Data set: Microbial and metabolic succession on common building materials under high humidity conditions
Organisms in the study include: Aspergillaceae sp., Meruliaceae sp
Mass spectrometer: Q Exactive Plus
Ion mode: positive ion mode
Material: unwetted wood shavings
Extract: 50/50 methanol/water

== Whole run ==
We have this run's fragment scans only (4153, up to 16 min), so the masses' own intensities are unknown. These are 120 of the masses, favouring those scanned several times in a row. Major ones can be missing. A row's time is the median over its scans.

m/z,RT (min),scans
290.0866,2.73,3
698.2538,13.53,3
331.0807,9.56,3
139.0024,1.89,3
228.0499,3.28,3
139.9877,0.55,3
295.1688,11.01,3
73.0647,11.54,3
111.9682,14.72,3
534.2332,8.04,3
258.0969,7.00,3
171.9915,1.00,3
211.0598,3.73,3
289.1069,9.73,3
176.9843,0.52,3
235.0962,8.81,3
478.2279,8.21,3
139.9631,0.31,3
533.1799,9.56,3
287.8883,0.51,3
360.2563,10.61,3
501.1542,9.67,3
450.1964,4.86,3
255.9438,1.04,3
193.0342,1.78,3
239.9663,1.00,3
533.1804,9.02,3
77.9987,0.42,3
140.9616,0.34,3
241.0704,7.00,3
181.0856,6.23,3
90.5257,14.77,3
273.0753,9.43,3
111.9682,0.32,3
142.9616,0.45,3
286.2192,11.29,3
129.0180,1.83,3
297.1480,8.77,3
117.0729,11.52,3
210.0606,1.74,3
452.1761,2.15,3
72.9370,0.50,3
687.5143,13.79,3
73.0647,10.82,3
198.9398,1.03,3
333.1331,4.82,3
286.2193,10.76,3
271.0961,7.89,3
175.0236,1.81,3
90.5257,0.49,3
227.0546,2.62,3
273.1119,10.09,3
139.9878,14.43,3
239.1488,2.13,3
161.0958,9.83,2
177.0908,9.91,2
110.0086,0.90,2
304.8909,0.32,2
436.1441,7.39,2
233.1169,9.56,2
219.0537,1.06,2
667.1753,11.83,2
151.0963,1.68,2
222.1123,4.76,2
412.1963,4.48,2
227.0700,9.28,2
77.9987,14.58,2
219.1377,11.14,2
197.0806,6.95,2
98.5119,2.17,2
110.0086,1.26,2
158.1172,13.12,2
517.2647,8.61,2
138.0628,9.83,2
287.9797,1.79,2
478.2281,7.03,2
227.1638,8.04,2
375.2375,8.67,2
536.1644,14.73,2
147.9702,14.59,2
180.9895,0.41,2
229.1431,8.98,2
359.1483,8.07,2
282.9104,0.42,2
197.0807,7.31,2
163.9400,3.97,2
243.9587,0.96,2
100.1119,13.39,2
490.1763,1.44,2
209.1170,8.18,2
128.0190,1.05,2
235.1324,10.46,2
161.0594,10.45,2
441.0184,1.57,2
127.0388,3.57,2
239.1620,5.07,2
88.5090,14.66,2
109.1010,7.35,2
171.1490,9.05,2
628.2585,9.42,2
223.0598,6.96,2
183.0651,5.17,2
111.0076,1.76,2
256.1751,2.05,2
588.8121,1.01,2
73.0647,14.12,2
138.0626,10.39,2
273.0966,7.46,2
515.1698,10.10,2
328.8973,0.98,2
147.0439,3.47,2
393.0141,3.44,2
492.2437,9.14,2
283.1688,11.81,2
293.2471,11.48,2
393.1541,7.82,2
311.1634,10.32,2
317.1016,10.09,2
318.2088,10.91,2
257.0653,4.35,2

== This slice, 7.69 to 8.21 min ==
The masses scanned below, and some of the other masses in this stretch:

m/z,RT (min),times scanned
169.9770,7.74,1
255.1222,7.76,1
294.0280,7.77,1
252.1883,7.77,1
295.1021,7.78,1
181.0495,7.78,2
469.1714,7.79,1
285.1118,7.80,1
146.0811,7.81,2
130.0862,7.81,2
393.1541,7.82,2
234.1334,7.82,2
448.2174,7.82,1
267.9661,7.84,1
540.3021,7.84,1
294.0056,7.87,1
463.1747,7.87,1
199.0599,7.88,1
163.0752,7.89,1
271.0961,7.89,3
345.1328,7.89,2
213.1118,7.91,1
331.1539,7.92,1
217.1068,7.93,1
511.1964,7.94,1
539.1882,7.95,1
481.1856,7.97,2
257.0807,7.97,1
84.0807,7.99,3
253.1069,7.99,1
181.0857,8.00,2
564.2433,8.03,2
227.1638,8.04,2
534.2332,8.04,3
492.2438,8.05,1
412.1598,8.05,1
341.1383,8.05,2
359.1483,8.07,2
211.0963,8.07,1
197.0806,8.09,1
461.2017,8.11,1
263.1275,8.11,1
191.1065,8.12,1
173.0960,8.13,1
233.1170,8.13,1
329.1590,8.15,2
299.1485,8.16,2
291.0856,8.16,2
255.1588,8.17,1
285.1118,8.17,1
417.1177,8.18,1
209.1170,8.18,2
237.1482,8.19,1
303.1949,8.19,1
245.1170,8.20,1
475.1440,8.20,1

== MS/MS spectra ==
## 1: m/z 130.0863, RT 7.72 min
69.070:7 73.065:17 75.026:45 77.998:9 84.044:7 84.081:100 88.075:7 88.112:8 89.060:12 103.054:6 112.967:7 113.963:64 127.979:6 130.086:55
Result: Ion C6H12NO2+, likely [M+H]+ of C6H11NO2; structure open.
Peaks:
69.070: C5H9+ loss of CH3NO2
73.065: C4H9O+ loss of C2H3NO
84.044: C4H6NO+ loss of C2H6O
84.081: C5H10N+ loss of CH2O2
88.075: C4H10NO+ loss of C2H2O
89.060: C4H9O2+ loss of C2H3N
130.086: precursor
Possible structures for C6H11NO2 [M+H]+ (probability):
Pipecolic acid, O=C(O)C1CCCCN1 11%
cycloleucine, NC1(C(=O)O)CCCC1 4%
something else 85%

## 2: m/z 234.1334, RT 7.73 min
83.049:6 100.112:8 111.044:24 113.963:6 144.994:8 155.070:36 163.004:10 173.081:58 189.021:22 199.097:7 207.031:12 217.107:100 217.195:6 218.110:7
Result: The ion is C10H20NO5+.
Peaks:
83.049: C5H7O+ loss of C5H13NO4
111.044: C6H7O2+
155.070: C8H11O3+
173.081: C8H13O4+ loss of C2H7NO
199.097: C10H15O4+ loss of H2O + NH3
217.107: C10H17O5+ loss of NH3

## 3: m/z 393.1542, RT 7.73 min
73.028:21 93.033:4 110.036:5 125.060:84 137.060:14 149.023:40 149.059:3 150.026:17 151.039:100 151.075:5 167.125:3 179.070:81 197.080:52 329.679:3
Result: The ion is C20H25O8+.
Peaks:
73.028: C3H5O2+
93.033: C6H5O+
125.060: C7H9O2+
137.060: C8H9O2+
149.023: C8H5O3+
151.039: C8H7O3+
151.075: C9H11O2+
179.070: C10H11O3+
197.080: C10H13O4+ loss of C10H12O4

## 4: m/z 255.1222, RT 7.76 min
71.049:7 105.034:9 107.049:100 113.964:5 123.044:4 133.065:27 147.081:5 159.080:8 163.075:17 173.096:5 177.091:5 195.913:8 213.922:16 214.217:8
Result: Ion formula probably C13H19O5+.
Peaks:
71.049: C4H7O+ loss of C9H12O4
105.034: C7H5O+ loss of C6H14O4
107.049: C7H7O+ loss of C6H12O4
123.044: C7H7O2+ loss of C6H12O3
133.065: C9H9O+ loss of C4H10O4
147.081: C10H11O+ loss of C3H8O4
159.080: C11H11O+
163.075: C10H11O2+ loss of C3H8O3
173.096: C12H13O+
177.091: C11H13O2+ loss of C2H6O3
Possible structures for C13H18O5 [M+H]+ (probability):
2-[2-(4-hydroxyphenyl)ethyl]oxane-3,4,5-triol, Oc1ccc(CCC2OCC(O)C(O)C2O)cc1 14%
something else 86%

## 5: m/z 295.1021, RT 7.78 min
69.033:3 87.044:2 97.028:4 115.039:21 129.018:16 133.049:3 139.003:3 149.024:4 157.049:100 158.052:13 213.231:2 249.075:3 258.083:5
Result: Ion formula probably C11H19O9+.
Peaks:
97.028: C5H5O2+ loss of C6H14O7
115.039: C5H7O3+ loss of C6H12O6
129.018: C5H5O4+ loss of C6H14O5
157.049: C7H9O4+ loss of C4H10O5

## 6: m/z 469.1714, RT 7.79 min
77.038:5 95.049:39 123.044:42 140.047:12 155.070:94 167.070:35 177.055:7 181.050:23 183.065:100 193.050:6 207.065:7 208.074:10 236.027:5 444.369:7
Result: Ion C22H29O11+, likely [M+H]+ of C22H28O11; structure open.
Peaks:
77.038: C6H5+
95.049: C6H7O+
123.044: C7H7O2+
140.047: C7H8O3+•
155.070: C8H11O3+
167.070: C9H11O3+
177.055: C10H9O3+
181.050: C9H9O4+
183.065: C9H11O4+
207.065: C11H11O4+
208.074: C11H12O4+•
Possible structures for C22H28O11 [M+H]+ (probability):
COc1cc(C(=O)C(CO)Oc2c(OC)cc(C(O)C(O)CO)cc2OC)cc(OC)c1O (in silico) 13%
something else 87%

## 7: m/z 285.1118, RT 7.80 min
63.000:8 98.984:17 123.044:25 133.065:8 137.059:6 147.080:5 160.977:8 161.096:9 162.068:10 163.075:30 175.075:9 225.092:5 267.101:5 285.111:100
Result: Ion C17H17O4+, likely [M+H]+ of C17H16O4; structure open.
Peaks:
123.044: C7H7O2+ loss of C10H10O2
133.065: C9H9O+ loss of C8H8O3
137.059: C8H9O2+ loss of C9H8O2
147.080: C10H11O+ loss of C7H6O3
161.096: C11H13O+ loss of C6H4O3
162.068: C10H10O2+•
163.075: C10H11O2+ loss of C7H6O2
175.075: C11H11O2+ loss of C6H6O2
267.101: C17H15O3+ loss of H2O
285.111: precursor
Possible structures for C17H16O4 [M+H]+ (probability):
2,2'-spirobi[3,4-dihydrochromene]-7,7'-diol, Oc1ccc2c(c1)OC1(CC2)CCc2ccc(O)cc2O1 10%
Cc1cc2c(cc1O)CC1(O)COc3cc(O)ccc3C21 5%
something else 85%

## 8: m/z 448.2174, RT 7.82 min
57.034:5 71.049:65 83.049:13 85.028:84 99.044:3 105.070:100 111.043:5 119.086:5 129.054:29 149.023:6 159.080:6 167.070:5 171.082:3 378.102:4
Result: [M+NH4]+ of C20H30O10; a weak lead is CC1OC(OC2C(O)C(CO)OC(OCCc3ccccc3)C2O)C(O)C(O)C1O or something close to it.
Peaks:
57.034: C3H5O+
71.049: C4H7O+
83.049: C5H7O+
85.028: C4H5O2+
105.070: C8H9+
111.043: C6H7O2+
119.086: C9H11+
129.054: C6H9O3+
149.023: C8H5O3+
159.080: C11H11O+
167.070: C9H11O3+

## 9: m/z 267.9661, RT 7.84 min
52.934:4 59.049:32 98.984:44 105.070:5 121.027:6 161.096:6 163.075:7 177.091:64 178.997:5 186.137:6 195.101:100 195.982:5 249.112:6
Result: Low-mass fragments fit 59.049 C3H7O+.

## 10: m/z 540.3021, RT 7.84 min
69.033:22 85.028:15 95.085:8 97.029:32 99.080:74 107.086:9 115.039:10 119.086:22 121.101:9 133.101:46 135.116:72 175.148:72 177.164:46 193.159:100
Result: Ion C24H46NO12+, likely [M+NH4]+ of C24H42O12; structure open.
Peaks:
69.033: C4H5O+
85.028: C4H5O2+
95.085: C7H11+
97.029: C5H5O2+
99.080: C6H11O+
107.086: C8H11+
115.039: C5H7O3+
119.086: C9H11+
121.101: C9H13+
133.101: C10H13+
135.116: C10H15+
175.148: C13H19+
177.164: C13H21+
193.159: C13H21O+

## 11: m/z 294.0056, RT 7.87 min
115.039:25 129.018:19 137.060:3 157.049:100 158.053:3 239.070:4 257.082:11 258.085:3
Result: Not annotated.

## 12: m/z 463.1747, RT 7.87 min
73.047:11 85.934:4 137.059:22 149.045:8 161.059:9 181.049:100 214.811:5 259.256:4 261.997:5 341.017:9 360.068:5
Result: Likely metal adduct ion.

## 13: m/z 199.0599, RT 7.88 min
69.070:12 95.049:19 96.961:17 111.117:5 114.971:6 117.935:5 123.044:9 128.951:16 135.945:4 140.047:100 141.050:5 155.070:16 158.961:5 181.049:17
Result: Ion C9H11O5+, likely [M+H]+ of C9H10O5; structure open.
Peaks:
69.070: C5H9+ loss of C4H2O5
95.049: C6H7O+ loss of C3H4O4
123.044: C7H7O2+ loss of C2H4O3
140.047: C7H8O3+•
155.070: C8H11O3+ loss of CO2
181.049: C9H9O4+ loss of H2O
Possible structures for C9H10O5 [M+H]+ (probability):
Syringic acid, COc1cc(C(=O)O)cc(OC)c1O 16%
3-Hydroxy-4,5-dimethoxybenzoic acid, COc1cc(C(=O)O)cc(O)c1OC 14%
something else 70%

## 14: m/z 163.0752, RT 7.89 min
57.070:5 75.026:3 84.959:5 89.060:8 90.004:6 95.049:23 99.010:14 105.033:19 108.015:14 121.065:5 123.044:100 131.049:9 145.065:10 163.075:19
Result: The ion is C10H11O2+. May be an in-source fragment.
Peaks:
95.049: C6H7O+ loss of C4H4O
105.033: C7H5O+ loss of C3H6O
121.065: C8H9O+ loss of C2H2O
123.044: C7H7O2+ loss of C3H4
131.049: C9H7O+ loss of CH4O
145.065: C10H9O+ loss of H2O
163.075: precursor

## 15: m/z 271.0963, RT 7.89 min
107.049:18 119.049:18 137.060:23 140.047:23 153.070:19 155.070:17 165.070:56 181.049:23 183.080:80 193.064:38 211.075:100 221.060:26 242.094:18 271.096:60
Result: The ion is C16H15O4+. May be an in-source fragment.
Peaks:
107.049: C7H7O+ loss of C9H8O3
119.049: C8H7O+ loss of C8H8O3
137.060: C8H9O2+ loss of C8H6O2
140.047: C7H8O3+•
153.070: C12H9+ loss of C4H6O4
155.070: C8H11O3+ loss of C8H4O
165.070: C13H9+ loss of C3H6O4
181.049: C9H9O4+ loss of C7H6
183.080: C13H11O+ loss of C3H4O3
193.064: C14H9O+ loss of C2H6O3
211.075: C14H11O2+ loss of C2H4O2
221.060: C15H9O2+
242.094: C15H14O3+•
271.096: precursor

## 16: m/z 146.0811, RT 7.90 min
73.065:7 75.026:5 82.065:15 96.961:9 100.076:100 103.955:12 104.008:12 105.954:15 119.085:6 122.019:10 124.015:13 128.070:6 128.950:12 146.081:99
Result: Ion C6H12NO3+, likely [M+H]+ of C6H11NO3; structure open. Class: Carboxylic acids and derivatives.
Peaks:
73.065: C4H9O+ loss of C2H3NO2
82.065: C5H8N+ loss of CH2O2 + H2O
100.076: C5H10NO+ loss of CH2O2
128.070: C6H10NO2+ loss of H2O
146.081: precursor
Possible structures for C6H11NO3 [M+H]+ (probability):
CN1CC(O)CC1C(=O)O 6%
O=C(O)C1CCC(O)CN1 6%
O=C(O)C1CC(O)CCN1 3%
something else 85%

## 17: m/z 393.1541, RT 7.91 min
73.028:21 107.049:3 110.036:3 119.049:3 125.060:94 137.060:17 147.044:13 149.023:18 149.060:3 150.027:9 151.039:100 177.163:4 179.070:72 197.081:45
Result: The ion is C20H25O8+.
Peaks:
73.028: C3H5O2+
125.060: C7H9O2+
137.060: C8H9O2+
147.044: C9H7O2+
149.023: C8H5O3+
151.039: C8H7O3+
179.070: C10H11O3+
197.081: C10H13O4+ loss of C10H12O4

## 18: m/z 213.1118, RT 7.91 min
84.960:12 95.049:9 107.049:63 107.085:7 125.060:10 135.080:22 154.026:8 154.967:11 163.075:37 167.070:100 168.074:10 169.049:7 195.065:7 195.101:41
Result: Ion C11H17O4+, likely [M+H]+ of C11H16O4; structure open.
Peaks:
95.049: C6H7O+ loss of C5H10O3
107.049: C7H7O+ loss of C4H10O3
107.085: C8H11+ loss of C3H6O4
125.060: C7H9O2+ loss of C4H8O2
135.080: C9H11O+ loss of C2H6O3
163.075: C10H11O2+
167.070: C9H11O3+ loss of C2H6O
169.049: C8H9O4+ loss of C3H8
195.101: C11H15O3+ loss of H2O
Possible structures for C11H16O4 [M+H]+ (probability):
4-(3-hydroxypropyl)-2,6-dimethoxyphenol, COc1cc(CCCO)cc(OC)c1O 21%
something else 79%

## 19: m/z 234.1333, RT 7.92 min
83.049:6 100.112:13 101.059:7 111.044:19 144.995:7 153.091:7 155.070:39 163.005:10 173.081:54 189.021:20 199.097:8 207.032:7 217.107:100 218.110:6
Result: The ion is C10H20NO5+.
Peaks:
83.049: C5H7O+ loss of C5H13NO4
101.059: C5H9O2+ loss of C5H11NO3
111.044: C6H7O2+
153.091: C9H13O2+
155.070: C8H11O3+
173.081: C8H13O4+ loss of C2H7NO
199.097: C10H15O4+ loss of H2O + NH3
217.107: C10H17O5+ loss of NH3

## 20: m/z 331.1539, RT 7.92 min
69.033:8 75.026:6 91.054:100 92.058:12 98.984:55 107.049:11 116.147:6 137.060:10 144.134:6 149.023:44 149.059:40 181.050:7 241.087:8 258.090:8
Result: Ion C19H23O5+, likely [M+H]+ of C19H22O5; structure open.
Peaks:
69.033: C4H5O+
91.054: C7H7+
107.049: C7H7O+
137.060: C8H9O2+ loss of C11H14O3
149.023: C8H5O3+ loss of C11H18O2
149.059: C9H9O2+ loss of C10H14O3
181.050: C9H9O4+ loss of C10H14O
241.087: C15H13O3+ loss of C4H10O2

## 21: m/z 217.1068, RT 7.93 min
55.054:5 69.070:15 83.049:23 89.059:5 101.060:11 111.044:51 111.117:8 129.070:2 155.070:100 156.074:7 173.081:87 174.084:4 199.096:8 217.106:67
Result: The ion is C10H17O5+.
Peaks:
55.054: C4H7+ loss of C6H10O5
69.070: C5H9+ loss of C5H8O5
83.049: C5H7O+ loss of C5H10O4
89.059: C4H9O2+ loss of C6H8O3
101.060: C5H9O2+ loss of C5H8O3
111.044: C6H7O2+ loss of C4H10O3
111.117: C8H15+ loss of C2H2O5
155.070: C8H11O3+ loss of C2H6O2
173.081: C8H13O4+ loss of C2H4O
199.096: C10H15O4+ loss of H2O
217.106: precursor

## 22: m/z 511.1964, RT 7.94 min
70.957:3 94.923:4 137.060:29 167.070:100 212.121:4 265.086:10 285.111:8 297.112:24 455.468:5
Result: Ion C28H31O9+, likely [M+H]+ of C28H30O9; structure open.
Peaks:
137.060: C8H9O2+
167.070: C9H11O3+
265.086: C17H13O3+
285.111: C17H17O4+
297.112: C18H17O4+

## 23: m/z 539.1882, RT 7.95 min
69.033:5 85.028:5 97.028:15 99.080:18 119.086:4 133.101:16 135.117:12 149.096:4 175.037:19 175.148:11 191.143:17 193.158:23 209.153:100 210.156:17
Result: [M+Na]+ of C27H32O10; a weak lead is COc1cc(C(O)C(CO)Oc2ccc(C(O)C(CO)c3ccc(O)c(OC)c3)cc2OC)ccc1O or something close to it. This ion alone may not settle the call.
Peaks:
69.033: C4H5O+
85.028: C4H5O2+
97.028: C5H5O2+
99.080: C6H11O+
119.086: C9H11+
133.101: C10H13+
135.117: C10H15+
175.037: C8H8NaO3+
175.148: C13H19+
191.143: C13H19O+
193.158: C13H21O+
209.153: C13H21O2+

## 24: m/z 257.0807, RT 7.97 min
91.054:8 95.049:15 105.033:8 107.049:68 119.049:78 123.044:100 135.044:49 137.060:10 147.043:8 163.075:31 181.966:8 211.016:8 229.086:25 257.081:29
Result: Ion C15H13O4+, likely [M+H]+ of C15H12O4; structure open.
Peaks:
91.054: C7H7+ loss of C8H6O4
95.049: C6H7O+ loss of C9H6O3
105.033: C7H5O+ loss of C8H8O3
107.049: C7H7O+ loss of C8H6O3
119.049: C8H7O+ loss of C7H6O3
123.044: C7H7O2+ loss of C8H6O2
135.044: C8H7O2+ loss of C7H6O2
137.060: C8H9O2+ loss of C7H4O2
147.043: C9H7O2+ loss of C6H6O2
229.086: C14H13O3+ loss of CO
257.081: precursor

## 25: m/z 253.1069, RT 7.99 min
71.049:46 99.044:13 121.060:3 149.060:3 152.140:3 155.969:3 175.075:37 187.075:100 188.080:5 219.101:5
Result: Ion C13H17O5+, likely [M+H]+ of C13H16O5; structure open.
Peaks:
71.049: C4H7O+ loss of C9H10O4
99.044: C5H7O2+ loss of C8H10O3
175.075: C11H11O2+ loss of C2H6O3
187.075: C12H11O2+

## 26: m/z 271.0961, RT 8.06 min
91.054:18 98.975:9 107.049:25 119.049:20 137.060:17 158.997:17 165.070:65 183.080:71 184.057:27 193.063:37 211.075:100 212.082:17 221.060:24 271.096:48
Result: The ion is C16H15O4+. May be an in-source fragment.
Peaks:
91.054: C7H7+ loss of C9H8O4
107.049: C7H7O+ loss of C9H8O3
119.049: C8H7O+ loss of C8H8O3
137.060: C8H9O2+ loss of C8H6O2
165.070: C13H9+ loss of C3H6O4
183.080: C13H11O+ loss of C3H4O3
211.075: C14H11O2+ loss of C2H4O2
221.060: C15H9O2+
271.096: precursor

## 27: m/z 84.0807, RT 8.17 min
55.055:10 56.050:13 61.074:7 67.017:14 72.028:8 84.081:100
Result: Ion C5H10N+, likely [M+H]+ of C5H9N; structure open.

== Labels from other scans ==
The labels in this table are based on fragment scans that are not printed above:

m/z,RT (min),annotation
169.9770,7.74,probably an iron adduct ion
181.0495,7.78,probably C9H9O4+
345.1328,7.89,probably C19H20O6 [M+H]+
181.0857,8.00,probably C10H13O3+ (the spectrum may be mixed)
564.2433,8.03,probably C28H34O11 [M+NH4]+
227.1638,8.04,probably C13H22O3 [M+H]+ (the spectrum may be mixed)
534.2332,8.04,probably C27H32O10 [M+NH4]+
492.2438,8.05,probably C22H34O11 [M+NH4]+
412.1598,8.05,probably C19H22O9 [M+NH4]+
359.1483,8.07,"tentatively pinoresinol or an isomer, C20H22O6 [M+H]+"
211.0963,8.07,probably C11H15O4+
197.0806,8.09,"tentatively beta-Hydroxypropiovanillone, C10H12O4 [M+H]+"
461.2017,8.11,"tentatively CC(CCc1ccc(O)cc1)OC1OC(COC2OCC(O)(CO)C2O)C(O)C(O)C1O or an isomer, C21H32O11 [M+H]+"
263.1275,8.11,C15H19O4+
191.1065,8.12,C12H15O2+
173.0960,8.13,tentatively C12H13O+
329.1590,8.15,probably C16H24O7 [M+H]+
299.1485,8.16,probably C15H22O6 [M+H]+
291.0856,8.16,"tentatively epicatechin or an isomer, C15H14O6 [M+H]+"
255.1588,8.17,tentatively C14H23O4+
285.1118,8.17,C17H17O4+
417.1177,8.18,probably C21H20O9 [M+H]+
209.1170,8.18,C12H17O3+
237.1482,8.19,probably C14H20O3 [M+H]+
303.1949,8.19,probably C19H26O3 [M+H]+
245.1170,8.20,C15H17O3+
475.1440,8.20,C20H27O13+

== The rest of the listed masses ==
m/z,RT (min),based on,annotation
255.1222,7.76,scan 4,tentatively C13H19O5+
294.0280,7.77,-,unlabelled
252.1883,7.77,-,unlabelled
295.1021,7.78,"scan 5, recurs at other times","tentatively C11H19O9+ (perhaps background, or a peak's tail)"
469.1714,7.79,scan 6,probably C22H28O11 [M+H]+
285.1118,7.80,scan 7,probably C17H16O4 [M+H]+
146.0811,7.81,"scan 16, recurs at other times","probably C6H11NO3 [M+H]+ (perhaps background, or a peak's tail)"
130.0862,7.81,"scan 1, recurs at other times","probably C6H11NO2 [M+H]+ (perhaps background, or a peak's tail)"
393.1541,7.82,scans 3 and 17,C20H25O8+
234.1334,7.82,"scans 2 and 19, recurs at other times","C10H20NO5+ (perhaps background, or a peak's tail)"
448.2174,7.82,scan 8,"tentatively CC1OC(OC2C(O)C(CO)OC(OCCc3ccccc3)C2O)C(O)C(O)C1O or an isomer, C20H30O10 [M+NH4]+"
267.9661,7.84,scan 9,unlabelled
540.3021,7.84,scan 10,probably C24H42O12 [M+NH4]+
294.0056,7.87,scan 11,unlabelled
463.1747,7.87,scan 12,probably a metal adduct ion
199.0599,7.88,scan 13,probably C9H10O5 [M+H]+
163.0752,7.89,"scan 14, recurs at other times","C10H11O2+ (perhaps background, or a peak's tail)"
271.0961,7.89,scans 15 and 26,C16H15O4+
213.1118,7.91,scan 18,probably C11H16O4 [M+H]+
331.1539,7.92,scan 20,probably C19H22O5 [M+H]+
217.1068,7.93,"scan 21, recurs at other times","C10H17O5+ (perhaps background, or a peak's tail)"
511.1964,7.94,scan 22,probably C28H30O9 [M+H]+
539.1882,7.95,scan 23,"tentatively COc1cc(C(O)C(CO)Oc2ccc(C(O)C(CO)c3ccc(O)c(OC)c3)cc2OC)ccc1O or an isomer, C27H32O10 [M+Na]+"
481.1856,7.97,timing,probably [M+H-2H2O]+ of the molecule that gives 534.2332 (C27H32O10)
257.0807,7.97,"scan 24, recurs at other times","probably C15H12O4 [M+H]+ (perhaps background, or a peak's tail)"
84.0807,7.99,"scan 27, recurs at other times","probably C5H9N [M+H]+ (perhaps background, or a peak's tail)"
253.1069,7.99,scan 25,probably C13H16O5 [M+H]+
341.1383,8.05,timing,probably [M+H-H2O]+ of the molecule that gives 359.1483 (tentatively pinoresinol or an isomer)
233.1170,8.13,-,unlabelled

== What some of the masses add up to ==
- At 8.04 min, 2 masses probably come from one molecule, C27H32O10: 534.2332 [M+NH4]+ and 481.1856 [M+H-2H2O]+.
- At 8.07 min, 2 masses probably come from one molecule, tentatively pinoresinol or an isomer (C20H22O6): 359.1483 [M+H]+ and 341.1383 [M+H-H2O]+.